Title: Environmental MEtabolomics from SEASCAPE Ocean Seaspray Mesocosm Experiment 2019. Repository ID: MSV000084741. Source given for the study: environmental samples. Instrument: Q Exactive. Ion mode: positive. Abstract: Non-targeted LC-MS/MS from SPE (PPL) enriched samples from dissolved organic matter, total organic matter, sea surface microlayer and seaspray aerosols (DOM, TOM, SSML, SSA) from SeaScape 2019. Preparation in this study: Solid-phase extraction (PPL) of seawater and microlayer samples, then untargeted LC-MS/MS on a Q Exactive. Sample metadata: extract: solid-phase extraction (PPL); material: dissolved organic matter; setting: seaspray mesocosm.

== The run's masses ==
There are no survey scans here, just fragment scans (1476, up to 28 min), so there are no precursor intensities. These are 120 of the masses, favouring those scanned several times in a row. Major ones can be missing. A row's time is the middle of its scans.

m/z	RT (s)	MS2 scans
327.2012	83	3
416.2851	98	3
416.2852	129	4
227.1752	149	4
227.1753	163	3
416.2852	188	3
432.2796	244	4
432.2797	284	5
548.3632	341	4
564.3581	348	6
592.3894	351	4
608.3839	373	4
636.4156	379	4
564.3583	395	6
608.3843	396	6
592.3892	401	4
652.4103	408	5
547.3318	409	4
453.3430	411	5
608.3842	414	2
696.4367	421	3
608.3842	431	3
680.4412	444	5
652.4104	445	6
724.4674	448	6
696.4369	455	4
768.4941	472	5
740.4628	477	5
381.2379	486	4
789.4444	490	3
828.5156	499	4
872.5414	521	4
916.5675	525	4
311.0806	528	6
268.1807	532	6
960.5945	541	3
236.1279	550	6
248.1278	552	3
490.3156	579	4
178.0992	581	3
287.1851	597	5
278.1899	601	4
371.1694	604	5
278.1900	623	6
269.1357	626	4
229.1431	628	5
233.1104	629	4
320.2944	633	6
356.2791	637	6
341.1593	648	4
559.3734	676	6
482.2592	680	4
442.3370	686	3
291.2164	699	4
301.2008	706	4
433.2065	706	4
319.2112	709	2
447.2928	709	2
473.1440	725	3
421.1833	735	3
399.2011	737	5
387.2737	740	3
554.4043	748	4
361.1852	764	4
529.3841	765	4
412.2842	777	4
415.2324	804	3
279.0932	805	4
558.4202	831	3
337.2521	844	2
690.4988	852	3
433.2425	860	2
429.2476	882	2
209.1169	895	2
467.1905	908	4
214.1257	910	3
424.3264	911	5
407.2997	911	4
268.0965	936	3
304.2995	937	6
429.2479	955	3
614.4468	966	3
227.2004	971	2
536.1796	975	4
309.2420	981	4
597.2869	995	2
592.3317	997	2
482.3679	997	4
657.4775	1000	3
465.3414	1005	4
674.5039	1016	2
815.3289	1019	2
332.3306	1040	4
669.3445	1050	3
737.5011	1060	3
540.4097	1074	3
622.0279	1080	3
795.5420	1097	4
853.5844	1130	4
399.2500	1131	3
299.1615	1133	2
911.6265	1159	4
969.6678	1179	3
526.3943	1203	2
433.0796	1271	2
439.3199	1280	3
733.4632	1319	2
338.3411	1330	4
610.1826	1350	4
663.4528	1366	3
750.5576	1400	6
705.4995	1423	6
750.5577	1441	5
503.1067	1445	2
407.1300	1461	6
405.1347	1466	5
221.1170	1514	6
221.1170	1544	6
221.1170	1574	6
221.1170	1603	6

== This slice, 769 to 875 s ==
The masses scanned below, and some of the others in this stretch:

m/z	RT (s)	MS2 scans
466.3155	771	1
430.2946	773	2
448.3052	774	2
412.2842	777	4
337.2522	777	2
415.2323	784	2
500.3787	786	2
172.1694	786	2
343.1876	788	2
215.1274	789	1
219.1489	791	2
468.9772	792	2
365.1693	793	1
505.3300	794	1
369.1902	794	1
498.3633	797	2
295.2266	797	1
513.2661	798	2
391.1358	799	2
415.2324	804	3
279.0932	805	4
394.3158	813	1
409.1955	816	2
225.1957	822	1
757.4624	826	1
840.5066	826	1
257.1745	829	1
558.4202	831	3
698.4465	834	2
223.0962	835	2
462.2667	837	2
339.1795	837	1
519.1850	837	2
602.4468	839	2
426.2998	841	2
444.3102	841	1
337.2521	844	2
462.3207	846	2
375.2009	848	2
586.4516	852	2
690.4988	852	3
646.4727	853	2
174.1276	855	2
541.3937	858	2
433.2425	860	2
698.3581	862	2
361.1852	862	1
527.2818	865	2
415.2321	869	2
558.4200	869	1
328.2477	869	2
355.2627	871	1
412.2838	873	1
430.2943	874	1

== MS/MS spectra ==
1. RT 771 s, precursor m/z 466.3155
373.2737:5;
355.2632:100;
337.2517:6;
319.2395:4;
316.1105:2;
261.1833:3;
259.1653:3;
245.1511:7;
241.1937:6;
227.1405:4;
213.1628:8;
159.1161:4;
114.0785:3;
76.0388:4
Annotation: Composition C26H44NO6+; not identified further. Class: Steroids and steroid derivatives.
Fragment ions:
213.1628 C16H21+
241.1937 C18H25+
337.2517 C24H33O+
355.2632 C24H35O2+
373.2737 C24H37O3+ (C2H7NO3 lost)

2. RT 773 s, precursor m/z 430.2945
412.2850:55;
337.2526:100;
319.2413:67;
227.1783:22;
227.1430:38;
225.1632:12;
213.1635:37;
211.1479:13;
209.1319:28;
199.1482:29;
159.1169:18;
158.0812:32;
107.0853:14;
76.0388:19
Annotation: C26H43NO6, seen as [M+H-2H2O]+. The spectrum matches glycocholic acid, CC(CCC(=O)NCC(=O)O)C1CCC2C3C(O)CC4CC(O)CCC4(C)C3CC(O)C12C (MSI level 2). (Steroids and steroid derivatives).
Fragment ions:
76.0388 C2H6NO2+
107.0853 C8H11+
158.0812 C7H12NO3+
159.1169 C12H15+
199.1482 C15H19+
209.1319 C16H17+
211.1479 C16H19+
213.1635 C16H21+
225.1632 C17H21+
227.1430 C16H19O+
227.1783 C17H23+
319.2413 C24H31+
337.2526 C24H33O+ (C2H7NO3 lost)
412.2850 C26H38NO3+ (H2O lost)

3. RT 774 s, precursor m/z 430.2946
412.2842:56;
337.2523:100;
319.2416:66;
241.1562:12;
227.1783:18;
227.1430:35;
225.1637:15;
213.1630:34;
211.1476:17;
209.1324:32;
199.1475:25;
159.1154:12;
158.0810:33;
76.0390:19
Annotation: glycocholic acid, C26H43NO6, [M+H-2H2O]+, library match (level 2). SMILES CC(CCC(=O)NCC(=O)O)C1CCC2C3C(O)CC4CC(O)CCC4(C)C3CC(O)C12C. Class: Steroids and steroid derivatives.
Fragment ions:
76.0390 C2H6NO2+
158.0810 C7H12NO3+
199.1475 C15H19+
209.1324 C16H17+
211.1476 C16H19+
213.1630 C16H21+
225.1637 C17H21+
227.1430 C16H19O+
227.1783 C17H23+
319.2416 C24H31+
337.2523 C24H33O+ (C2H7NO3 lost)
412.2842 C26H38NO3+ (H2O lost)

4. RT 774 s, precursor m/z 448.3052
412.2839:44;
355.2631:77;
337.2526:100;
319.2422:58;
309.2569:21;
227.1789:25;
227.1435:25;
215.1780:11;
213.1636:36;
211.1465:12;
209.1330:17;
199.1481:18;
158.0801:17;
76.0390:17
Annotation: Elutes with scan 2, and the two masses fit one molecule, C26H43NO6, as [M+H-2H2O]+ there and [M+H-H2O]+ here. That would make the ion C26H42NO5+.
Fragment ions:
76.0390 C2H6NO2+
158.0801 C7H12NO3+
199.1481 C15H19+
209.1330 C16H17+
213.1636 C16H21+
227.1435 C16H19O+
227.1789 C17H23+
309.2569 C23H33+ (C3H9NO5 lost)
319.2422 C24H31+
337.2526 C24H33O+
355.2631 C24H35O2+ (C2H7NO3 lost)
412.2839 C26H38NO3+ (2 H2O lost)

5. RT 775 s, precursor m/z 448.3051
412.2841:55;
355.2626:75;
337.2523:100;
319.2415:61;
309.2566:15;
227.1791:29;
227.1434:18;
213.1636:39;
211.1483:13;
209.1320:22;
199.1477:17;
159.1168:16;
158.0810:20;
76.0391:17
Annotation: Comes out with scan 2, and together they fit one molecule, C26H43NO6, as [M+H-2H2O]+ there and [M+H-H2O]+ here. The ion is then C26H42NO5+.
Fragment ions:
76.0391 C2H6NO2+
158.0810 C7H12NO3+
159.1168 C12H15+
199.1477 C15H19+
209.1320 C16H17+
211.1483 C16H19+
213.1636 C16H21+
227.1434 C16H19O+
227.1791 C17H23+
309.2566 C23H33+ (C3H9NO5 lost)
319.2415 C24H31+
337.2523 C24H33O+
355.2626 C24H35O2+ (C2H7NO3 lost)
412.2841 C26H38NO3+ (2 H2O lost)

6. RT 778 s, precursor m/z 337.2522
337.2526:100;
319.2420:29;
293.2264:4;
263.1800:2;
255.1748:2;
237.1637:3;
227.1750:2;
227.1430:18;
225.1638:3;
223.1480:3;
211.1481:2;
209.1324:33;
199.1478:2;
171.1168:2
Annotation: Best ion formula, uncertain: C24H33O+.
Fragment ions:
171.1168 C13H15+ (C11H18O lost)
199.1478 C15H19+ (C9H14O lost)
209.1324 C16H17+ (C8H16O lost)
211.1481 C16H19+ (C8H14O lost)
223.1480 C17H19+ (C7H14O lost)
225.1638 C17H21+ (C7H12O lost)
227.1430 C16H19O+ (C8H14 lost)
237.1637 C18H21+ (C6H12O lost)
255.1748 C18H23O+ (C6H10 lost)
263.1800 C20H23+ (C4H10O lost)
293.2264 C22H29+ (C2H4O lost)
319.2420 C24H31+ (H2O lost)
337.2526 C24H33O+ (precursor)

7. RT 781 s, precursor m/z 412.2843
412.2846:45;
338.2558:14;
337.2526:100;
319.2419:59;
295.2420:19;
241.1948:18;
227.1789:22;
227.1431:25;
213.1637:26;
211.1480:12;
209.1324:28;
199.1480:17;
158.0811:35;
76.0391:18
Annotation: Composition C26H38NO3+; not identified further. Class: Steroids and steroid derivatives.
Fragment ions:
76.0391 C2H6NO2+
158.0811 C7H12NO3+
199.1480 C15H19+
209.1324 C16H17+
211.1480 C16H19+
213.1637 C16H21+ (C10H17NO3 lost)
227.1431 C16H19O+ (C10H19NO2 lost)
227.1789 C17H23+ (C9H15NO3 lost)
241.1948 C18H25+ (C8H13NO3 lost)
295.2420 C22H31+ (C4H7NO3 lost)
319.2419 C24H31+ (C2H7NO3 lost)
337.2526 C24H33O+ (C2H5NO2 lost)
412.2846 C26H38NO3+ (precursor)

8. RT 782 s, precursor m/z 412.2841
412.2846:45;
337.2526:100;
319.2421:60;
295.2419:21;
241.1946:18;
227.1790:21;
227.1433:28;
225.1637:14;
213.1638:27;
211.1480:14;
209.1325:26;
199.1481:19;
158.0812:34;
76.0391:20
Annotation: Ion C26H38NO3+, likely [M+H-2H2O]+ of C26H41NO5; structure open. Class: Steroids and steroid derivatives.
Fragment ions:
76.0391 C2H6NO2+
158.0812 C7H12NO3+
199.1481 C15H19+
209.1325 C16H17+
211.1480 C16H19+
213.1638 C16H21+ (C10H17NO3 lost)
225.1637 C17H21+ (C9H17NO3 lost)
227.1433 C16H19O+ (C10H19NO2 lost)
227.1790 C17H23+ (C9H15NO3 lost)
241.1946 C18H25+ (C8H13NO3 lost)
295.2419 C22H31+ (C4H7NO3 lost)
319.2421 C24H31+ (C2H7NO3 lost)
337.2526 C24H33O+ (C2H5NO2 lost)
412.2846 C26H38NO3+ (precursor)

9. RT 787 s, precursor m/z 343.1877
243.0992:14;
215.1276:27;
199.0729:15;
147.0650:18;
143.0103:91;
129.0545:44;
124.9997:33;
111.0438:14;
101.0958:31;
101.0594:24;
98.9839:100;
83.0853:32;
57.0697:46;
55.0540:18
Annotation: Ion C14H32O7P+, likely [M+H]+ of C14H31O7P; structure open. Class: Organic phosphoric acids and derivatives.
Fragment ions:
55.0540 C4H7+
57.0697 C4H9+
83.0853 C6H11+
98.9839 H4O4P+
101.0594 C5H9O2+
101.0958 C6H13O+
111.0438 C6H7O2+
124.9997 C2H6O4P+
129.0545 C6H9O3+
143.0103 C2H8O5P+
147.0650 C6H11O4+
199.0729 C6H16O5P+ (C8H16O2 lost)
215.1276 C11H19O4+
243.0992 C8H20O6P+ (C6H12O lost)

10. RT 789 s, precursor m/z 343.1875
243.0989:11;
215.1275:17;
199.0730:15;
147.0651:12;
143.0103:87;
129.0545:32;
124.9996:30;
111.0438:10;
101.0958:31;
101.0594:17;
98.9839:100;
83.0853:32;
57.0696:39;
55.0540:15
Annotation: Ion C14H32O7P+, likely [M+H]+ of C14H31O7P; structure open. Class: Organic phosphoric acids and derivatives.
Fragment ions:
55.0540 C4H7+
57.0696 C4H9+
83.0853 C6H11+
98.9839 H4O4P+
101.0594 C5H9O2+
101.0958 C6H13O+
111.0438 C6H7O2+
124.9996 C2H6O4P+
129.0545 C6H9O3+
143.0103 C2H8O5P+
147.0651 C6H11O4+
199.0730 C6H16O5P+ (C8H16O2 lost)
215.1275 C11H19O4+
243.0989 C8H20O6P+ (C6H12O lost)

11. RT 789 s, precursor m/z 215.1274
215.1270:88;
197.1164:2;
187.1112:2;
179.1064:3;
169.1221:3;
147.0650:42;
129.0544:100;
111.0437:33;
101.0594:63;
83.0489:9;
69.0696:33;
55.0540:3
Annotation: Composition C11H19O4+; not identified further.
Fragment ions:
69.0696 C5H9+ (C6H10O4 lost)
83.0489 C5H7O+ (C6H12O3 lost)
101.0594 C5H9O2+ (C6H10O2 lost)
111.0437 C6H7O2+ (C5H12O2 lost)
129.0544 C6H9O3+ (C5H10O lost)
147.0650 C6H11O4+ (C5H8 lost)
215.1270 C11H19O4+ (precursor)

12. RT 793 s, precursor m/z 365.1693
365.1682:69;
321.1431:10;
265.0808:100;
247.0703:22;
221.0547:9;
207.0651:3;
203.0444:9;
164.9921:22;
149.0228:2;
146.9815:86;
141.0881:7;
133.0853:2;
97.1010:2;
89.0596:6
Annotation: Elutes with scan 9, and together they fit one molecule, C14H31O7P, as [M+H]+ there and [M+Na]+ here. [M+Na]+ of C14H31O7P, probably bis(2-butoxyethyl) 2-hydroxyethyl phosphate, CCCCOCCOP(=O)(OCCO)OCCOCCCC. Class: Organic phosphoric acids and derivatives.
Structure candidates for C14H31O7P [M+Na]+, most likely first:
bis(2-butoxyethyl) 2-hydroxyethyl phosphate, CCCCOCCOP(=O)(OCCO)OCCOCCCC 0.74
none of these 0.26
Fragment ions:
89.0596 C4H9O2+
141.0881 C6H14NaO2+
146.9815 C2H5NaO4P+
164.9921 C2H7NaO5P+
203.0444 C6H13NaO4P+ (C8H18O3 lost)
221.0547 C6H15NaO5P+ (C8H16O2 lost)
247.0703 C8H17NaO5P+ (C6H14O2 lost)
265.0808 C8H19NaO6P+ (C6H12O lost)
321.1431 C12H27NaO6P+ (C2H4O lost)
365.1682 C14H31NaO7P+ (precursor)

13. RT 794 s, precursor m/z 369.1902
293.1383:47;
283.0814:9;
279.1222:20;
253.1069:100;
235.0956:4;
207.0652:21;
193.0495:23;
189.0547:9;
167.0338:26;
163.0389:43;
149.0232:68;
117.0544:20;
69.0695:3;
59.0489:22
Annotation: Ion C19H29O7+, likely [M+H]+ of C19H28O7; structure open.
Fragment ions:
59.0489 C3H7O+
117.0544 C5H9O3+
149.0232 C8H5O3+
163.0389 C9H7O3+
167.0338 C8H7O4+
189.0547 C11H9O3+
193.0495 C10H9O4+ (C9H20O3 lost)
207.0652 C11H11O4+ (C8H18O3 lost)
235.0956 C13H15O4+ (C6H14O3 lost)
253.1069 C13H17O5+ (C6H12O2 lost)
279.1222 C15H19O5+ (C4H10O2 lost)
283.0814 C13H15O7+ (C6H14 lost)
293.1383 C16H21O5+ (C3H8O2 lost)

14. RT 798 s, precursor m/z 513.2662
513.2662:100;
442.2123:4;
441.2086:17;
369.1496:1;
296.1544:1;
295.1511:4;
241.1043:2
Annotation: Ion C24H42NaO10+, likely [M+Na]+ of C24H42O10; structure open.
Structure candidates for C24H42O10 [M+Na]+, most likely first:
O=C(CCCCC(=O)OCCCCOC(=O)CCCCC(=O)OCCCCO)OCCCCO 0.14
none of these 0.86
Fragment ions:
241.1043 C10H18NaO5+
295.1511 C14H24NaO5+
441.2086 C20H34NaO9+ (C4H8O lost)
513.2662 C24H42NaO10+ (precursor)

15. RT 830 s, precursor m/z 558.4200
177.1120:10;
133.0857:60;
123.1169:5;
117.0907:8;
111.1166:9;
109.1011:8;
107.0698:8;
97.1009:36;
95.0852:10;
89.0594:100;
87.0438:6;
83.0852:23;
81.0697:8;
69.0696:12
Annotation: Ion C27H60NO10+, likely [M+NH4]+ of C27H56O10; structure open. Class: Organooxygen compounds.
Structure candidates for C27H56O10 [M+NH4]+, most likely first:
OCCCCCCCCCCCOCCOCCOCCOCCOCCOCCOCCOCCO (in silico) 0.09
CCCCCCCCCC(O)COCCOCCOCCOCCOCCOCCOCCOCCO 0.06
none of these 0.85
Fragment ions:
69.0696 C5H9+
81.0697 C6H9+
83.0852 C6H11+
87.0438 C4H7O2+
89.0594 C4H9O2+
95.0852 C7H11+
97.1009 C7H13+
107.0698 C4H11O3+
109.1011 C8H13+
111.1166 C8H15+
117.0907 C6H13O2+
123.1169 C9H15+
133.0857 C6H13O3+
177.1120 C8H17O4+

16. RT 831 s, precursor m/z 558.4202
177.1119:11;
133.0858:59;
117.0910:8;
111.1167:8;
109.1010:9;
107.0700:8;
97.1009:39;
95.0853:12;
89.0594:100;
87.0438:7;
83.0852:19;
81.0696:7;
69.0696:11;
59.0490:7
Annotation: Ion C27H60NO10+, likely [M+NH4]+ of C27H56O10; structure open. Class: Organooxygen compounds.
Structure candidates for C27H56O10 [M+NH4]+, most likely first:
OCCCCCCCCCCCOCCOCCOCCOCCOCCOCCOCCOCCO (in silico) 0.09
CCCCCCCCCC(O)COCCOCCOCCOCCOCCOCCOCCOCCO 0.06
none of these 0.85
Fragment ions:
59.0490 C3H7O+
69.0696 C5H9+
81.0696 C6H9+
83.0852 C6H11+
87.0438 C4H7O2+
89.0594 C4H9O2+
95.0853 C7H11+
97.1009 C7H13+
107.0700 C4H11O3+
109.1010 C8H13+
111.1167 C8H15+
117.0910 C6H13O2+
133.0858 C6H13O3+
177.1119 C8H17O4+

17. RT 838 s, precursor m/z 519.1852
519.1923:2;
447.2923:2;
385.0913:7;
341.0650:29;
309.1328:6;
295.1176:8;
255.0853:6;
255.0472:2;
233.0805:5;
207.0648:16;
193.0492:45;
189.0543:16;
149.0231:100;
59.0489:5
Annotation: Best ion formula, uncertain: C26H31O11+.
Fragment ions:
59.0489 C3H7O+
149.0231 C8H5O3+
189.0543 C11H9O3+
193.0492 C10H9O4+
207.0648 C11H11O4+
233.0805 C13H13O4+
255.0853 C12H15O6+
295.1176 C15H19O6+
309.1328 C16H21O6+
341.0650 C18H13O7+ (C8H18O4 lost)
385.0913 C20H17O8+ (C6H14O3 lost)

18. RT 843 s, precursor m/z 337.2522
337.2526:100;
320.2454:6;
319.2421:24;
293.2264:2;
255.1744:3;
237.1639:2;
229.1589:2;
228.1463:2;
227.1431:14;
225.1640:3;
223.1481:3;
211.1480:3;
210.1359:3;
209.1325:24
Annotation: Best ion formula, uncertain: C24H33O+.
Fragment ions:
209.1325 C16H17+ (C8H16O lost)
211.1480 C16H19+ (C8H14O lost)
223.1481 C17H19+ (C7H14O lost)
225.1640 C17H21+ (C7H12O lost)
227.1431 C16H19O+ (C8H14 lost)
229.1589 C16H21O+ (C8H12 lost)
237.1639 C18H21+ (C6H12O lost)
255.1744 C18H23O+ (C6H10 lost)
293.2264 C22H29+ (C2H4O lost)
319.2421 C24H31+ (H2O lost)
337.2526 C24H33O+ (precursor)

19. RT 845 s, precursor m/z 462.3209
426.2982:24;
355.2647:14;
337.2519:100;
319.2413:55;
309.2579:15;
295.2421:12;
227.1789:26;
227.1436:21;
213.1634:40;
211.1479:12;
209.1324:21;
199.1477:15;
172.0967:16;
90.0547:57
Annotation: Level 2: Ala-CA | C27H45NO6 | [M+H-H2O]+ | CC(NC(=O)CCC(C)C1CCC2C3C(O)CC4CC(O)CCC4(C)C3CC(O)C12C)C(=O)O.
Fragment ions:
90.0547 C3H8NO2+
172.0967 C8H14NO3+
199.1477 C15H19+
209.1324 C16H17+
211.1479 C16H19+
213.1634 C16H21+
227.1436 C16H19O+
227.1789 C17H23+
295.2421 C22H31+ (C5H13NO5 lost)
309.2579 C23H33+ (C4H11NO5 lost)
319.2413 C24H31+
337.2519 C24H33O+

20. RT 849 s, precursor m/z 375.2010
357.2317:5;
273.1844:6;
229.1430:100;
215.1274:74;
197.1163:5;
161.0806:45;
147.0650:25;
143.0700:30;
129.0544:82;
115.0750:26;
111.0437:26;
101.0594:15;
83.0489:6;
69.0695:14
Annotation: Ion C18H31O8+, likely [M+H]+ of C18H30O8; structure open. Class: Carboxylic acids and derivatives.
Fragment ions:
69.0695 C5H9+
83.0489 C5H7O+
101.0594 C5H9O2+
111.0437 C6H7O2+
115.0750 C6H11O2+
129.0544 C6H9O3+
143.0700 C7H11O3+
147.0650 C6H11O4+
161.0806 C7H13O4+
197.1163 C11H17O3+ (C7H14O5 lost)
215.1274 C11H19O4+ (C7H12O4 lost)
229.1430 C12H21O4+ (C6H10O4 lost)

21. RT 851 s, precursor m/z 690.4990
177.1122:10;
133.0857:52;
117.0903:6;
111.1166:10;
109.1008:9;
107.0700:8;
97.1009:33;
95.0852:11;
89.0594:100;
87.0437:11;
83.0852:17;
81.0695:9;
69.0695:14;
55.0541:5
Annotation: Ion C33H72NO13+, likely [M+NH4]+ of C33H68O13; structure open. Class: Organooxygen compounds.
Structure candidates for C33H68O13 [M+NH4]+, most likely first:
OCCCCCCCCCCCOCCOCCOCCOCCOCCOCCOCCOCCOCCOCCOCCO (in silico) 0.11
none of these 0.89
Fragment ions:
55.0541 C4H7+
69.0695 C5H9+
81.0695 C6H9+
83.0852 C6H11+
87.0437 C4H7O2+
89.0594 C4H9O2+
95.0852 C7H11+
97.1009 C7H13+
107.0700 C4H11O3+
109.1008 C8H13+
111.1166 C8H15+
117.0903 C6H13O2+
133.0857 C6H13O3+
177.1122 C8H17O4+

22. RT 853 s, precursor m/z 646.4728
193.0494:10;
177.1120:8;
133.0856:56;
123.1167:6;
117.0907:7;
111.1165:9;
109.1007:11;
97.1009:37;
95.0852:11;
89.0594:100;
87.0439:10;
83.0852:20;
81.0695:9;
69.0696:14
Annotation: Ion C31H68NO12+, likely [M+NH4]+ of C31H64O12; structure open.
Structure candidates for C31H64O12 [M+NH4]+, most likely first:
OCCCCCCCCCCCOCCOCCOCCOCCOCCOCCOCCOCCOCCOCCO (in silico) 0.04
CCCCCCCCCC(O)COCCOCCOCCOCCOCCOCCOCCOCCOCCOCCO (in silico) 0.04
CCCCCCCCCCC(O)OCCOCCOCCOCCOCCOCCOCCOCCOCCOCCO (in silico) 0.03
none of these 0.89
Fragment ions:
69.0696 C5H9+
81.0695 C6H9+
83.0852 C6H11+
87.0439 C4H7O2+
89.0594 C4H9O2+
95.0852 C7H11+
97.1009 C7H13+
109.1007 C8H13+
111.1165 C8H15+
117.0907 C6H13O2+
123.1167 C9H15+
133.0856 C6H13O3+
177.1120 C8H17O4+
193.0494 C10H9O4+

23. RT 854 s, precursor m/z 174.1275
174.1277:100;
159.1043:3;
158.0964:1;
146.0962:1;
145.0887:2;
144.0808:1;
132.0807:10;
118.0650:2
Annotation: Putatively 2,2,4-Trimethyl-1,2-dihydroquinoline (C12H15N, [M+H]+): CC1(C)C=C(C)c2ccccc2N1. Compound class: Organoheterocyclic compounds > Quinolines and derivatives.
Fragment ions:
118.0650 C8H8N+ (C4H8 lost)
132.0807 C9H10N+ (C3H6 lost)
144.0808 C10H10N+ (C2H6 lost)
145.0887 C10H11N+•
158.0964 C11H12N+ (CH4 lost)
159.1043 C11H13N+•
174.1277 C12H16N+ (precursor)

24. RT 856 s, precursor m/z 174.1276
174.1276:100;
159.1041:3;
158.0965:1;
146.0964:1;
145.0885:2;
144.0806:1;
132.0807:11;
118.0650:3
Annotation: [M+H]+ of 2,2,4-Trimethyl-1,2-dihydroquinoline (C12H15N); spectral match. CC1=CC(C)(C)Nc2ccccc21. Belongs to Organoheterocyclic compounds > Quinolines and derivatives.
Fragment ions:
118.0650 C8H8N+ (C4H8 lost)
132.0807 C9H10N+ (C3H6 lost)
144.0806 C10H10N+ (C2H6 lost)
145.0885 C10H11N+•
158.0965 C11H12N+ (CH4 lost)
159.1041 C11H13N+•
174.1276 C12H16N+ (precursor)

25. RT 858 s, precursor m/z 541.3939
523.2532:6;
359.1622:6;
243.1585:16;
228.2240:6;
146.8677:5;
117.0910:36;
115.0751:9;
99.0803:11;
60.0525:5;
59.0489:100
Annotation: C27H56O10, [M+H]+: PPG (9) or an isomer (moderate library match). CC(O)COC(C)COC(C)COC(C)COC(C)COC(C)COC(C)COC(C)COC(C)CO. Belongs to Organooxygen compounds.
Fragment ions:
59.0489 C3H7O+
99.0803 C6H11O+
115.0751 C6H11O2+
117.0910 C6H13O2+

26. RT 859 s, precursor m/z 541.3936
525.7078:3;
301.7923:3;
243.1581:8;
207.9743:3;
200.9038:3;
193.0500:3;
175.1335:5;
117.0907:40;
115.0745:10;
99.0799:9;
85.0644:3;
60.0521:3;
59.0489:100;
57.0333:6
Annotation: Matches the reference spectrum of PPG (9). Formula C27H56O10, ion [M+H]+, structure CC(O)COC(C)COC(C)COC(C)COC(C)COC(C)COC(C)COC(C)COC(C)CO. Compound class: Organic oxygen compounds > Organooxygen compounds.
Fragment ions:
57.0333 C3H5O+
59.0489 C3H7O+
99.0799 C6H11O+
115.0745 C6H11O2+
117.0907 C6H13O2+
175.1335 C9H19O3+

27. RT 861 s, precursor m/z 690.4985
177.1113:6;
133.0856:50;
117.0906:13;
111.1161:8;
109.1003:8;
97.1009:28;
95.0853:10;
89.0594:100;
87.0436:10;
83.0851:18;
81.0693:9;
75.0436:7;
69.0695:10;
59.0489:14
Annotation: Ion C33H72NO13+, likely [M+NH4]+ of C33H68O13; structure open. Class: Organooxygen compounds.
Structure candidates for C33H68O13 [M+NH4]+, most likely first:
OCCCCCCCCCCCOCCOCCOCCOCCOCCOCCOCCOCCOCCOCCOCCO (in silico) 0.11
none of these 0.89
Fragment ions:
59.0489 C3H7O+
69.0695 C5H9+
75.0436 C3H7O2+
81.0693 C6H9+
83.0851 C6H11+
87.0436 C4H7O2+
89.0594 C4H9O2+
95.0853 C7H11+
97.1009 C7H13+
109.1003 C8H13+
111.1161 C8H15+
117.0906 C6H13O2+
133.0856 C6H13O3+
177.1113 C8H17O4+

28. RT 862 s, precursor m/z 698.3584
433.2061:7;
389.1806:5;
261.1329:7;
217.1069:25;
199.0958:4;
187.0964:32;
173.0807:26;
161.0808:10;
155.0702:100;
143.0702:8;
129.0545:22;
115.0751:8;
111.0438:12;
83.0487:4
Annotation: Ion C31H56NO16+, likely [M+NH4]+ of C31H52O16; structure open. Class: Carboxylic acids and derivatives.
Fragment ions:
111.0438 C6H7O2+
115.0751 C6H11O2+
129.0545 C6H9O3+
143.0702 C7H11O3+
155.0702 C8H11O3+
161.0808 C7H13O4+
173.0807 C8H13O4+
187.0964 C9H15O4+
217.1069 C10H17O5+
261.1329 C12H21O6+
389.1806 C18H29O9+
433.2061 C20H33O10+

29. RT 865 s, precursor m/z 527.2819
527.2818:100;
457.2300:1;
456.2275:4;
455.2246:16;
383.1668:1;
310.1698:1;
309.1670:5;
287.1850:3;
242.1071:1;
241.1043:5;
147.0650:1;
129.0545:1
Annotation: Ion C25H44NaO10+, likely [M+Na]+ of C25H44O10; structure open.
Structure candidates for C25H44O10 [M+Na]+, most likely first:
CCC(O)COC(=O)CCCCC(=O)OCC(C)(C)COC(=O)CCCCC(=O)OCC(O)CC (in silico) 0.09
CC(C)(COC(=O)CCCCC(=O)OCCCCO)COC(=O)CCCCC(=O)OCCCCO (in silico) 0.03
none of these 0.88
Fragment ions:
129.0545 C6H9O3+
147.0650 C6H11O4+
241.1043 C10H18NaO5+
287.1850 C15H27O5+
309.1670 C15H26NaO5+
383.1668 C17H28NaO8+ (C8H16O2 lost)
455.2246 C21H36NaO9+ (C4H8O lost)
527.2818 C25H44NaO10+ (precursor)

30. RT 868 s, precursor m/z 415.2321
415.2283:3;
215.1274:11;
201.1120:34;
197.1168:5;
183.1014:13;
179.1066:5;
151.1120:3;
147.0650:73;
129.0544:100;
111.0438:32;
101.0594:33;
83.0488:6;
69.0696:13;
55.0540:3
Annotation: Composition C21H35O8+; not identified further.
Fragment ions:
69.0696 C5H9+
83.0488 C5H7O+
101.0594 C5H9O2+
111.0438 C6H7O2+
129.0544 C6H9O3+
147.0650 C6H11O4+
179.1066 C11H15O2+
183.1014 C10H15O3+
197.1168 C11H17O3+
201.1120 C10H17O4+
215.1274 C11H19O4+
415.2283 C21H35O8+ (precursor)

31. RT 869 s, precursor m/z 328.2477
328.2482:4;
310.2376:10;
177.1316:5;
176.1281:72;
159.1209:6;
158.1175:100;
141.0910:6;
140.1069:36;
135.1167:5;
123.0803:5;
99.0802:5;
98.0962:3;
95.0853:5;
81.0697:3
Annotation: Level 2: C18H33NO4 | [M+H]+ | CC(C)CC1NC(=O)CCCCCCCC(C)OC(=O)CC1O.
Fragment ions:
123.0803 C8H11O+
135.1167 C10H15+ (C8H19NO4 lost)
140.1069 C8H14NO+ (C10H20O3 lost)
158.1175 C8H16NO2+ (C10H18O2 lost)
176.1281 C8H18NO3+ (C10H16O lost)
310.2376 C18H32NO3+ (H2O lost)
328.2482 C18H34NO4+ (precursor)

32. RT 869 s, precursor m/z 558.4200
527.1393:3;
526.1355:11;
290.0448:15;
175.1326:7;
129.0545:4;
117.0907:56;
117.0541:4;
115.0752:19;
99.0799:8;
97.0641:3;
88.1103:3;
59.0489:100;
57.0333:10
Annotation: C27H56O10, seen as [M+NH4]+; assigned to PPG (9), CC(O)COC(C)COC(C)COC(C)COC(C)COC(C)COC(C)COC(C)COC(C)CO. Class: Organooxygen compounds.
Structure candidates for C27H56O10 [M+NH4]+, most likely first:
PPG (9), CC(O)COC(C)COC(C)COC(C)COC(C)COC(C)COC(C)COC(C)COC(C)CO 0.95
none of these 0.05
Fragment ions:
57.0333 C3H5O+
59.0489 C3H7O+
99.0799 C6H11O+
115.0752 C6H11O2+
117.0541 C5H9O3+
117.0907 C6H13O2+
129.0545 C6H9O3+
175.1326 C9H19O3+

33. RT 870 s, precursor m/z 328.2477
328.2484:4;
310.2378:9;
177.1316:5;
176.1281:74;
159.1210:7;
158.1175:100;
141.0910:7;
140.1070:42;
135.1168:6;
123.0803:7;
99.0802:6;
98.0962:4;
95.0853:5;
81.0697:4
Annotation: [M+H]+ of C18H33NO4; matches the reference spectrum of CC(C)CC1NC(=O)CCCCCCCC(C)OC(=O)CC1O.
Fragment ions:
123.0803 C8H11O+
135.1168 C10H15+ (C8H19NO4 lost)
140.1070 C8H14NO+ (C10H20O3 lost)
158.1175 C8H16NO2+ (C10H18O2 lost)
176.1281 C8H18NO3+ (C10H16O lost)
310.2378 C18H32NO3+ (H2O lost)
328.2484 C18H34NO4+ (precursor)

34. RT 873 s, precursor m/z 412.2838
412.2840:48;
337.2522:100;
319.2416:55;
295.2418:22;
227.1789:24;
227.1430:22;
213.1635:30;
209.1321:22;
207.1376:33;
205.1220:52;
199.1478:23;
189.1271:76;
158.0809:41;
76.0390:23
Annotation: Ion C26H38NO3+, likely [M+H-2H2O]+ of C26H41NO5; structure open. Class: Steroids and steroid derivatives.
Fragment ions:
76.0390 C2H6NO2+
158.0809 C7H12NO3+
189.1271 C13H17O+
199.1478 C15H19+
205.1220 C13H17O2+
207.1376 C13H19O2+
209.1321 C16H17+
213.1635 C16H21+ (C10H17NO3 lost)
227.1430 C16H19O+ (C10H19NO2 lost)
227.1789 C17H23+ (C9H15NO3 lost)
295.2418 C22H31+ (C4H7NO3 lost)
319.2416 C24H31+ (C2H7NO3 lost)
337.2522 C24H33O+ (C2H5NO2 lost)
412.2840 C26H38NO3+ (precursor)

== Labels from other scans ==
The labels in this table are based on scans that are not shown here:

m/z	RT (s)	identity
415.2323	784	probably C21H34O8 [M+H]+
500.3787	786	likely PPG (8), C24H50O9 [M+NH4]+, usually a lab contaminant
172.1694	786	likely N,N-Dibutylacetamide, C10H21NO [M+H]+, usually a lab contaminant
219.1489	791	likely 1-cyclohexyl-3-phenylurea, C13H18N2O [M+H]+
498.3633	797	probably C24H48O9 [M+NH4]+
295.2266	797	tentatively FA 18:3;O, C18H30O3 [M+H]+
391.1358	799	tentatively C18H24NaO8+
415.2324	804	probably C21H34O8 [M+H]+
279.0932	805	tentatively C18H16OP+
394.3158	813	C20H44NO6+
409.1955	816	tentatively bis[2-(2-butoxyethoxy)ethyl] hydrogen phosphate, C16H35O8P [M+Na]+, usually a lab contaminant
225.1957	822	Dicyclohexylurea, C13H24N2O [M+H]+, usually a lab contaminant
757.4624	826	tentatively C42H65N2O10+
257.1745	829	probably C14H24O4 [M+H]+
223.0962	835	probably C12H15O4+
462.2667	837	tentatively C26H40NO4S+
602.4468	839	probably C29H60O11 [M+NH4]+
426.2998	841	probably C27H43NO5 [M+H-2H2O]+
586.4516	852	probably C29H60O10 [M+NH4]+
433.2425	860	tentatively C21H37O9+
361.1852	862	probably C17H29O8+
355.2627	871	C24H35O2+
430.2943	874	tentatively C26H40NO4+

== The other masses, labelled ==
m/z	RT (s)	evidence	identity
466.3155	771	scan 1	C26H44NO6+
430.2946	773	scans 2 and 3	putatively glycocholic acid, C26H43NO6 [M+H-2H2O]+
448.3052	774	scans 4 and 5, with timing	probably [M+H-H2O]+ of the molecule that gives 430.2946 (putatively glycocholic acid)
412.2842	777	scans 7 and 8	probably C26H41NO5 [M+H-2H2O]+
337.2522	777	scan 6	tentatively C24H33O+
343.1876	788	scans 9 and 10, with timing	probably [M+H]+ of the molecule that gives 365.1693 (likely bis(2-butoxyethyl) 2-hydroxyethyl phosphate), usually a lab contaminant
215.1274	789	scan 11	C11H19O4+
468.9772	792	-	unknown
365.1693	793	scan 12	likely bis(2-butoxyethyl) 2-hydroxyethyl phosphate, C14H31O7P [M+Na]+, usually a lab contaminant
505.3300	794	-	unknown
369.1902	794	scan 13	probably C19H28O7 [M+H]+
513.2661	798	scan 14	probably C24H42O10 [M+Na]+
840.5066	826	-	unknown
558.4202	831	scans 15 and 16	probably C27H56O10 [M+NH4]+
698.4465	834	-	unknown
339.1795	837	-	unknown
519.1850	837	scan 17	tentatively C26H31O11+
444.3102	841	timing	probably [M+H-2H2O]+ of the molecule that gives 462.3207 (putatively Ala-CA)
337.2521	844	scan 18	tentatively C24H33O+
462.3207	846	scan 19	putatively Ala-CA, C27H45NO6 [M+H-H2O]+
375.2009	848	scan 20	probably C18H30O8 [M+H]+
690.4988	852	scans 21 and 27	probably C33H68O13 [M+NH4]+
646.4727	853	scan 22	probably C31H64O12 [M+NH4]+
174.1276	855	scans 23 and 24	putatively 2,2,4-Trimethyl-1,2-dihydroquinoline, C12H15N [M+H]+, usually a lab contaminant
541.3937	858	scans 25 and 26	putatively PPG (9), C27H56O10 [M+H]+, usually a lab contaminant
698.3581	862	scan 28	probably C31H52O16 [M+NH4]+
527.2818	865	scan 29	probably C25H44O10 [M+Na]+
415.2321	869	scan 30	C21H35O8+
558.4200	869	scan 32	PPG (9), C27H56O10 [M+NH4]+, usually a lab contaminant
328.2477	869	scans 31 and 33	putatively CC(C)CC1NC(=O)CCCCCCCC(C)OC(=O)CC1O, C18H33NO4 [M+H]+
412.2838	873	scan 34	probably C26H41NO5 [M+H-2H2O]+

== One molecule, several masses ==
- At 773 s, 2 masses probably come from one molecule, putatively glycocholic acid (C26H43NO6): 430.2946 [M+H-2H2O]+ and 448.3052 [M+H-H2O]+.
- At 793 s, 2 masses probably come from one molecule, likely bis(2-butoxyethyl) 2-hydroxyethyl phosphate (C14H31O7P), usually a lab contaminant: 365.1693 [M+Na]+ and 343.1876 [M+H]+.
- At 846 s, 2 masses probably come from one molecule, putatively Ala-CA (C27H45NO6): 462.3207 [M+H-H2O]+ and 444.3102 [M+H-2H2O]+.